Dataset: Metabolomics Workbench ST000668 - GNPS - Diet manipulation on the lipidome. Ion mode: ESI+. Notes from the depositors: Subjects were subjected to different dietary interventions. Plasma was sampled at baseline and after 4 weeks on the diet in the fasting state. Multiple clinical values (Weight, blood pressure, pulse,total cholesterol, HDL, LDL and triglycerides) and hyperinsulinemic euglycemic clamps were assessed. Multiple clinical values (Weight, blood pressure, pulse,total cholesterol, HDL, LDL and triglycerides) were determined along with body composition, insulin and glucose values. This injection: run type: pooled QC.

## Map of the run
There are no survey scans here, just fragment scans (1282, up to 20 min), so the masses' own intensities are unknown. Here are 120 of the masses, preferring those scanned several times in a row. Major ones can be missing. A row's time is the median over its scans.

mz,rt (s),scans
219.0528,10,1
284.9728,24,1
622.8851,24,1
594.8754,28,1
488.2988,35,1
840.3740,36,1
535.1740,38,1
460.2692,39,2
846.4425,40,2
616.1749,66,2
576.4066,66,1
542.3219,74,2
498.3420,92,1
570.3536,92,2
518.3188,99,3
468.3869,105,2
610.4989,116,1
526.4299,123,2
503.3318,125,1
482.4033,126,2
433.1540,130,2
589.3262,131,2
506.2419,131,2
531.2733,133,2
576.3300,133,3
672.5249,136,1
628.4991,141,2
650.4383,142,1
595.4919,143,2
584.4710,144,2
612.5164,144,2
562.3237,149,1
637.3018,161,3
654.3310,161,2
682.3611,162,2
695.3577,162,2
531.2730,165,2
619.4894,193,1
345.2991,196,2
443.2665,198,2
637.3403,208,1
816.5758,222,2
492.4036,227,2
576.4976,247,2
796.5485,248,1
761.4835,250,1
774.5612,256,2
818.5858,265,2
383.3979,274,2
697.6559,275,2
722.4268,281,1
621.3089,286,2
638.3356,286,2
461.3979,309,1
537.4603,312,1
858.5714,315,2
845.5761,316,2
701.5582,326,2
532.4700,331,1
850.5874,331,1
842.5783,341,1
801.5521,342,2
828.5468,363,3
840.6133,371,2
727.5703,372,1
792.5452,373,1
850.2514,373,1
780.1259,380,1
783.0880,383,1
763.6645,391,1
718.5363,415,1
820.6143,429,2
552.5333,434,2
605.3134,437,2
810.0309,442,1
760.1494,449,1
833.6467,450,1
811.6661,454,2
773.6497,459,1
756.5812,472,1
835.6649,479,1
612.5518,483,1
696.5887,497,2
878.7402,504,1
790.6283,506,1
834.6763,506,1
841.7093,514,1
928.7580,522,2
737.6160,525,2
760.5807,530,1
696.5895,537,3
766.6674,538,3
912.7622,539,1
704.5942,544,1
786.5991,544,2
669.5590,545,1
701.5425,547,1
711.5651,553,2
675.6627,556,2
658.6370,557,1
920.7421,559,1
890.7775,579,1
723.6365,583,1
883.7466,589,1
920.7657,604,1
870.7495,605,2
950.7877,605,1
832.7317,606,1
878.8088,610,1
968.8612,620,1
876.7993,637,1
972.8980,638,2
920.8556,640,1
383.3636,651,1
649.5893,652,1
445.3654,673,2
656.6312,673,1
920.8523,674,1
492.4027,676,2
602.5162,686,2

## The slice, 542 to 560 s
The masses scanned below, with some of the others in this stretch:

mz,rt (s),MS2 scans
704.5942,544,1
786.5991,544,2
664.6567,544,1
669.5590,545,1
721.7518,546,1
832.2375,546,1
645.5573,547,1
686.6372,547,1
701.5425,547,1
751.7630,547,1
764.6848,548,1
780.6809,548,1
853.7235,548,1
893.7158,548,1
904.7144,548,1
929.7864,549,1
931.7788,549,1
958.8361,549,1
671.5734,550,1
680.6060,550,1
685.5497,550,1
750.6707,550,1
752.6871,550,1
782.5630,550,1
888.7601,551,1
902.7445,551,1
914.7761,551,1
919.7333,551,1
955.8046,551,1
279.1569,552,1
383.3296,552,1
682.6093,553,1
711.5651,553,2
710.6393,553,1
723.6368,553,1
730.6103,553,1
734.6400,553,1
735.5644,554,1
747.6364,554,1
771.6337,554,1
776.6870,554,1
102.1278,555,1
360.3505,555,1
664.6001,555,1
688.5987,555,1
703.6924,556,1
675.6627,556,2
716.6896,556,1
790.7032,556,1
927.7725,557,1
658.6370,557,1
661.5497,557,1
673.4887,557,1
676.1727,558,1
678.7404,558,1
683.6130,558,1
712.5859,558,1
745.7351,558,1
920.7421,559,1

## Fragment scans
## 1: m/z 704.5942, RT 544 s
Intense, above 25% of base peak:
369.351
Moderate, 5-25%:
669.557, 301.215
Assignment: [M+NH4]+ of CE 20:5;O, C47H74O3.
Peaks:
- m/z 669.557 C47H73O2+ (H2O + NH3 lost)
- m/z 369.351 C27H45+
- m/z 301.215 C20H29O2+

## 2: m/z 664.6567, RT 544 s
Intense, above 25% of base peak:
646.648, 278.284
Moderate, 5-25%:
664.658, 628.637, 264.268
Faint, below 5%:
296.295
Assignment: The ion is C43H86NO3+. Likely class: Sphingolipids.
Peaks:
- m/z 664.658 C43H86NO3+ (precursor)
- m/z 646.648 C43H84NO2+ (H2O lost)
- m/z 628.637 C43H82NO+ (2 H2O lost)
- m/z 296.295 C19H38NO+
- m/z 278.284 C19H36N+
- m/z 264.268 C18H34N+

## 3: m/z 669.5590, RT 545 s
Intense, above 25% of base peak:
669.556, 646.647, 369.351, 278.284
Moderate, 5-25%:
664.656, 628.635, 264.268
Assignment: Tentative composition C47H73O2+. A better scan would help confirm this. Much of the strong signal is not assigned to this ion.

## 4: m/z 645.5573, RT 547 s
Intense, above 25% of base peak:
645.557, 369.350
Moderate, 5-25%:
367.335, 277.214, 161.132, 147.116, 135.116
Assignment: Tentatively the lipid CE 18:4 (C45H72O2, [M+H]+).
Peaks:
- m/z 645.557 C45H73O2+ (precursor)
- m/z 369.350 C27H45+
- m/z 367.335 C27H43+
- m/z 277.214 C18H29O2+
- m/z 161.132 C12H17+
- m/z 147.116 C11H15+
- m/z 135.116 C10H15+

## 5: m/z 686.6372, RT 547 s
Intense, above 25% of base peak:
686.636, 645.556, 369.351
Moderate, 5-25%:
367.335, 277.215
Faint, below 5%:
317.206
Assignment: Likely the lipid Cer 43:1;O2 (C43H85NO3, [M+Na]+). This ion alone may not settle the call.

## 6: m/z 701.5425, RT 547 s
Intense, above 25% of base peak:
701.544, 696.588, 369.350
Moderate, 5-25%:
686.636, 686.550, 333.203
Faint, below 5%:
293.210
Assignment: Likely formula C45H74O4 ([M+Na]+, ion C45H74NaO4+). Likely class: Steroids and steroid derivatives. This ion alone may not settle the call.

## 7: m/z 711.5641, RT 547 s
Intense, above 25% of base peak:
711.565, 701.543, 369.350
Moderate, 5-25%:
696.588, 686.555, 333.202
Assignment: Tentative composition C47H76NaO3+. This ion alone may not settle the call. Much of the strong signal is not assigned to this ion.

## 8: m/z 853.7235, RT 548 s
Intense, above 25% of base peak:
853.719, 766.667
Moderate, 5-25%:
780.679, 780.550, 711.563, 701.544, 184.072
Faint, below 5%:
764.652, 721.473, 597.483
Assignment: Tentative composition C55H97O6+.
Peaks:
- m/z 853.719 C55H97O6+ (precursor)
- m/z 597.483 C39H65O4+

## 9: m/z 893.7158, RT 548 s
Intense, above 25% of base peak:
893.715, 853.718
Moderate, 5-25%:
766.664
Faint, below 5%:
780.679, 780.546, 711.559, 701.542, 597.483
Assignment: Tentative composition C55H98NaO7+.
Peaks:
- m/z 893.715 C55H98NaO7+ (precursor)
- m/z 711.559 C45H75O6+

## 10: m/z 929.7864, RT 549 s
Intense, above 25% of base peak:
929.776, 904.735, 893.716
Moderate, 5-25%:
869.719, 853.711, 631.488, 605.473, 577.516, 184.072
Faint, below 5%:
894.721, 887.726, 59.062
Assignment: The ion is C57H105N2O7+. This ion alone may not settle the call. Much of the strong signal is not assigned to this ion.

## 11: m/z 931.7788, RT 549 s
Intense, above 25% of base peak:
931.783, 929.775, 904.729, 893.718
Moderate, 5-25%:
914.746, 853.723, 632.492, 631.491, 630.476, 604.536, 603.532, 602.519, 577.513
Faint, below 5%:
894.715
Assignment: Tentative composition C57H104NO8+. What was isolated is the M+1 isotope of that ion.

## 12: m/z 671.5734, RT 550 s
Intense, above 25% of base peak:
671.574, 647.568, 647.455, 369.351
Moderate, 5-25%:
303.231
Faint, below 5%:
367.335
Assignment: The ion is C47H75O2+.

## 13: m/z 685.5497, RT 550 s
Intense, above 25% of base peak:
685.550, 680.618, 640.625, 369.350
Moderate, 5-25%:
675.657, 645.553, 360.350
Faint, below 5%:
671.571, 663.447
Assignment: Tentative composition C45H74NaO3+. A better scan would help confirm this. Much of the strong signal is not assigned to this ion.

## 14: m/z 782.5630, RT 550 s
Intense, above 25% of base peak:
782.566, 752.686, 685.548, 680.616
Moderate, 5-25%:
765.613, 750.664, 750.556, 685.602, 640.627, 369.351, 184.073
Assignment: Tentative composition C44H81NO8P+. A better scan would help confirm this. Much of the strong signal is not assigned to this ion.

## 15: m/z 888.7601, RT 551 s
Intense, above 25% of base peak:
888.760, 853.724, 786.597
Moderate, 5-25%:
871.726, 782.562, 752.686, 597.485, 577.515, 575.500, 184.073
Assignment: Likely formula C55H98O7 ([M+NH4]+, ion C55H102NO7+). Likely class: Glycerolipids.
Peaks:
- m/z 888.760 C55H102NO7+ (precursor)
- m/z 853.724 C55H97O6+ (H2O + NH3 lost)
- m/z 752.686 C50H90NO3+
- m/z 577.515 C37H69O4+
- m/z 575.500 C37H67O4+

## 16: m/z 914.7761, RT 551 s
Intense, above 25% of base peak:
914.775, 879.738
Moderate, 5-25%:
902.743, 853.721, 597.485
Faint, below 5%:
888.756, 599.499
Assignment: Likely formula C57H100O7 ([M+NH4]+, ion C57H104NO7+). Likely class: Glycerolipids.
Peaks:
- m/z 914.775 C57H104NO7+ (precursor)
- m/z 888.756 C55H102NO7+ (C2H2 lost)
- m/z 879.738 C57H99O6+ (H2O + NH3 lost)
- m/z 853.721 C55H97O6+ (C2H7NO lost)
- m/z 599.499 C39H67O4+
- m/z 597.485 C39H65O4+

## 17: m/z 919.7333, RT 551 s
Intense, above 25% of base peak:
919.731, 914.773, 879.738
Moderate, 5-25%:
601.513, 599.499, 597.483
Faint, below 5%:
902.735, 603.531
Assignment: Appears at about the same time as scan 16, and the two masses fit one molecule, C57H100O7, as [M+NH4]+ there and [M+Na]+ here. That would make the ion C57H100NaO7+.

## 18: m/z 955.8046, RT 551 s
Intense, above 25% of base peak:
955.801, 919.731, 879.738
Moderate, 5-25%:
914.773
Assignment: The ion is C59H107N2O7+. This ion alone may not settle the call. Much of the strong signal is not assigned to this ion.

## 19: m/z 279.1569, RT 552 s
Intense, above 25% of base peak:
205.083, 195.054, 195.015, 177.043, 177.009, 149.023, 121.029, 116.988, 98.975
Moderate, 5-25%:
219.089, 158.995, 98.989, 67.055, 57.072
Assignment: Likely formula C16H22O4 ([M+H]+, ion C16H23O4+). Much of the strong signal is not assigned to this ion.

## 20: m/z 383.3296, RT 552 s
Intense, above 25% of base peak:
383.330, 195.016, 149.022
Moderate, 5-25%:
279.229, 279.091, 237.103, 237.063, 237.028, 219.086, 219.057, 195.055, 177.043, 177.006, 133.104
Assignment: The ion is C27H43O+. A better scan would help confirm this. Much of the strong signal is not assigned to this ion.

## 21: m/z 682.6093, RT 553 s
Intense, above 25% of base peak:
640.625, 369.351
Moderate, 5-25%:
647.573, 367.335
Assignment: [M+NH4]+ of CE 18:2;O, C45H76O3.
Peaks:
- m/z 647.573 C45H75O2+ (H2O + NH3 lost)
- m/z 369.351 C27H45+
- m/z 367.335 C27H43+

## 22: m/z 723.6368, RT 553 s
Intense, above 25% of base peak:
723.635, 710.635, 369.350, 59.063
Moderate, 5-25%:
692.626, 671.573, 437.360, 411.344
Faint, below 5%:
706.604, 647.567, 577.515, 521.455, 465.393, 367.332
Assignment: Tentative composition C47H83N2O3+. This ion alone may not settle the call.

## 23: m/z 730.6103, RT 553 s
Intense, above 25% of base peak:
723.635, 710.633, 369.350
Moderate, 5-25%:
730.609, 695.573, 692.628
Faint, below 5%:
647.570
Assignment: The ion is C49H80NO3+. Much of the strong signal is not assigned to this ion.

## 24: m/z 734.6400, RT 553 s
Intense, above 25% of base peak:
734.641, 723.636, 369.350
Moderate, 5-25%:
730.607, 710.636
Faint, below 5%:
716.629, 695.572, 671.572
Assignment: Tentatively the lipid CE 22:4;O (C49H80O3, [M+NH4]+).
Peaks:
- m/z 734.641 C49H84NO3+ (precursor)
- m/z 716.629 C49H82NO2+ (H2O lost)
- m/z 671.572 C47H75O2+
- m/z 369.350 C27H45+

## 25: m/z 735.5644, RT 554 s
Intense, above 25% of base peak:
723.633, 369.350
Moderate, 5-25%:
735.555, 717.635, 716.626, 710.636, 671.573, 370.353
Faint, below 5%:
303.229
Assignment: Tentatively the lipid CE 22:6;O (C49H76O3, [M+Na]+).

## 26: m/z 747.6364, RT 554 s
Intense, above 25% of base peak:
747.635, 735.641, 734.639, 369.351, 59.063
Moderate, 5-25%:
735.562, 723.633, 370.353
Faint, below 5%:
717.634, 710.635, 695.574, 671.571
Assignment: Tentative composition C49H83N2O3+. This ion alone may not settle the call.
Peaks:
- m/z 747.635 C49H83N2O3+ (precursor)
- m/z 717.634 C48H81N2O2+ (CH2O lost)
- m/z 671.571 C47H75O2+ (C2H8N2O lost)
- m/z 369.351 C27H45+

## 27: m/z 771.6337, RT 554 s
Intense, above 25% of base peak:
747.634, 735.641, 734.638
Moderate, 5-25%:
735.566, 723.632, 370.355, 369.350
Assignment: Tentative composition C44H88N2O6P+. A better scan would help confirm this.

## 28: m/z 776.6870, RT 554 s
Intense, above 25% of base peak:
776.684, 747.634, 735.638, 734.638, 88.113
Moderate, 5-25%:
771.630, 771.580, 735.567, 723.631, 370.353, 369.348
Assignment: Losses from the precursor: C3H6 to 734.638. Fragments with one fitting formula: 88.113 C5H14N+.

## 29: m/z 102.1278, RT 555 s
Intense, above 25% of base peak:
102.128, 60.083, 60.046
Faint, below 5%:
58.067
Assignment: Tentative composition C6H16N+. Much of the strong signal is not assigned to this ion.

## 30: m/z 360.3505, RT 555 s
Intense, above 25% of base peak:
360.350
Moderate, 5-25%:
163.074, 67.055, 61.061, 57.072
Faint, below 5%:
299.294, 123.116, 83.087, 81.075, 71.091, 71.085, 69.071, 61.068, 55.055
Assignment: Fragments with one fitting formula: 71.085 C5H11+, 69.071 C5H9+, 67.055 C5H7+, 55.055 C4H7+.

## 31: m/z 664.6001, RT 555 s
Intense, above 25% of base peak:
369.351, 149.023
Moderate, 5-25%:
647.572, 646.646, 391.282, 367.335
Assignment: Level 3: CE 18:3 | C45H74O2 | [M+NH4]+. The chain is known only by its carbons and double bonds.
Peaks:
- m/z 647.572 C45H75O2+ (NH3 lost)
- m/z 369.351 C27H45+
- m/z 367.335 C27H43+

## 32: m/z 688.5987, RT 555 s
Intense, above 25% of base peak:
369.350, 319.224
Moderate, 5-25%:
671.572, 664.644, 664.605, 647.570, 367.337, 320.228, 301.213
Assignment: cholesteryl ester; CE 20:5; C47H74O2; [M+NH4]+.
Peaks:
- m/z 671.572 C47H75O2+ (NH3 lost)
- m/z 647.570 C45H75O2+ (C2H3N lost)
- m/z 369.350 C27H45+
- m/z 367.337 C27H43+

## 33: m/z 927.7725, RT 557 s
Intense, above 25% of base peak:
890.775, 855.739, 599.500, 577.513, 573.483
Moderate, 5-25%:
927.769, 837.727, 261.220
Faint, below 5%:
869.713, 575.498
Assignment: Tentative composition C57H103N2O7+. This ion alone may not settle the call.
Peaks:
- m/z 927.769 C57H103N2O7+ (precursor)
- m/z 261.220 C18H29O+

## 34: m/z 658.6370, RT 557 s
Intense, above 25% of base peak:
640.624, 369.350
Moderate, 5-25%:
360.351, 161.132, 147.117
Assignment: Losses from the precursor: H2O to 640.624. Fragments with one fitting formula: 161.132 C12H17+, 147.117 C11H15+.

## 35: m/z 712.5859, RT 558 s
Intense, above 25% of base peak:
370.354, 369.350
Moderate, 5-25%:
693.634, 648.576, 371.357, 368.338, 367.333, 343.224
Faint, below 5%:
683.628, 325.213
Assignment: Tentative composition C45H78NO5+.
Peaks:
- m/z 648.576 C44H74NO2+ (CH2O2 + H2O lost)
- m/z 369.350 C27H45+
- m/z 367.333 C27H43+
- m/z 343.224 C22H31O3+
- m/z 325.213 C22H29O2+
Chance of each structure for C45H77NO5 [M+H]+:
- CC=CCOC(=O)CC(CCCCCOC1CCC2(C)C(=CCC3C2CCC2(C)C(C(C)CCCC(C)C)CCC32)C1)OC(=O)CCCN(C)C (0.07)
- CC(=O)OCC=CCC(CCCCCOC1CCC2(C)C(=CCC3C2CCC2(C)C(C(C)CCCC(C)C)CCC32)C1)OC(=O)CCCN(C)C (0.07)
- other (0.86)

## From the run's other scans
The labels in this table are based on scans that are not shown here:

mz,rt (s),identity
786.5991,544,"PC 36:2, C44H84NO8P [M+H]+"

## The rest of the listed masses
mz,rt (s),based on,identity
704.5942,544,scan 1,"CE 20:5;O, C47H74O3 [M+NH4]+"
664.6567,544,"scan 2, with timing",probably [M+H]+ of the molecule that gives 686.6372 (likely Cer 43:1;O2)
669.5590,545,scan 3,tentatively C47H73O2+ (the spectrum may be mixed)
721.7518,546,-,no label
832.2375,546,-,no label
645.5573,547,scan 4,"tentatively CE 18:4, C45H72O2 [M+H]+"
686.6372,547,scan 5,"likely Cer 43:1;O2, C43H85NO3 [M+Na]+"
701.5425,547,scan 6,probably C45H74O4 [M+Na]+
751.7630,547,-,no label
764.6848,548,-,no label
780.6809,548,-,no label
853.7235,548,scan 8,tentatively C55H97O6+
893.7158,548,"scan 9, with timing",probably [M+Na]+ of the molecule that gives 888.7601 (C55H98O7)
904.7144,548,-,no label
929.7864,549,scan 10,probably C57H105N2O7+ (the spectrum may be mixed)
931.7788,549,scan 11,perhaps an isotope peak of C57H104NO8+
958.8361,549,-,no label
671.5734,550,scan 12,probably C47H75O2+
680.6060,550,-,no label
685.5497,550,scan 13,tentatively C45H74NaO3+ (the spectrum may be mixed)
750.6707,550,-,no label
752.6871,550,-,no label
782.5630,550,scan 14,tentatively C44H81NO8P+ (the spectrum may be mixed)
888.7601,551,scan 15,probably C55H98O7 [M+NH4]+
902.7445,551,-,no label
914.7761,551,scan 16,probably C57H100O7 [M+NH4]+
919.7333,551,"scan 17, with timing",probably [M+Na]+ of the molecule that gives 914.7761 (C57H100O7)
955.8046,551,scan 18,probably C59H107N2O7+ (the spectrum may be mixed)
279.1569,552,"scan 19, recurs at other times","probably C16H22O4 [M+H]+ (the spectrum may be mixed) (perhaps background, or a peak's tail)"
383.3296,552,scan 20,probably C27H43O+ (the spectrum may be mixed)
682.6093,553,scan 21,"CE 18:2;O, C45H76O3 [M+NH4]+"
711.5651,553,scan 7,tentatively C47H76NaO3+ (the spectrum may be mixed)
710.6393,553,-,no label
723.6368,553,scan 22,tentatively C47H83N2O3+
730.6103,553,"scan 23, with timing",probably [M+NH4]+ of the molecule that gives 735.5644 (tentatively CE 22:6;O)
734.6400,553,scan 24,"tentatively CE 22:4;O, C49H80O3 [M+NH4]+"
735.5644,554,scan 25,"tentatively CE 22:6;O, C49H76O3 [M+Na]+"
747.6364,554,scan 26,tentatively C49H83N2O3+
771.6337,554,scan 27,tentatively C44H88N2O6P+
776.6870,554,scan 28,no label
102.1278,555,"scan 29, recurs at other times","tentatively C6H16N+ (the spectrum may be mixed) (perhaps background, or a peak's tail)"
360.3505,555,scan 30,no label
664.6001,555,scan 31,"CE 18:3, C45H74O2 [M+NH4]+"
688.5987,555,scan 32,"CE 20:5, C47H74O2 [M+NH4]+"
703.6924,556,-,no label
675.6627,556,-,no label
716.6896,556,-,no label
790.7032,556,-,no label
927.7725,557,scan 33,tentatively C57H103N2O7+
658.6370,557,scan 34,no label
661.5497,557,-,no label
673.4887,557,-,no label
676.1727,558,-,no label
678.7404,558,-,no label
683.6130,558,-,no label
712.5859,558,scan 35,tentatively C45H78NO5+
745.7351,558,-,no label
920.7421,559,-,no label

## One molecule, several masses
- At 547 s, 2 masses probably come from one molecule, likely Cer 43:1;O2 (C43H85NO3): 686.6372 [M+Na]+ and 664.6567 [M+H]+.
- At 551 s, 2 masses probably come from one molecule, C55H98O7: 888.7601 [M+NH4]+ and 893.7158 [M+Na]+.
- At 551 s, 2 masses probably come from one molecule, C57H100O7: 914.7761 [M+NH4]+ and 919.7333 [M+Na]+.
- At 554 s, 2 masses probably come from one molecule, tentatively CE 22:6;O (C49H76O3): 735.5644 [M+Na]+ and 730.6103 [M+NH4]+.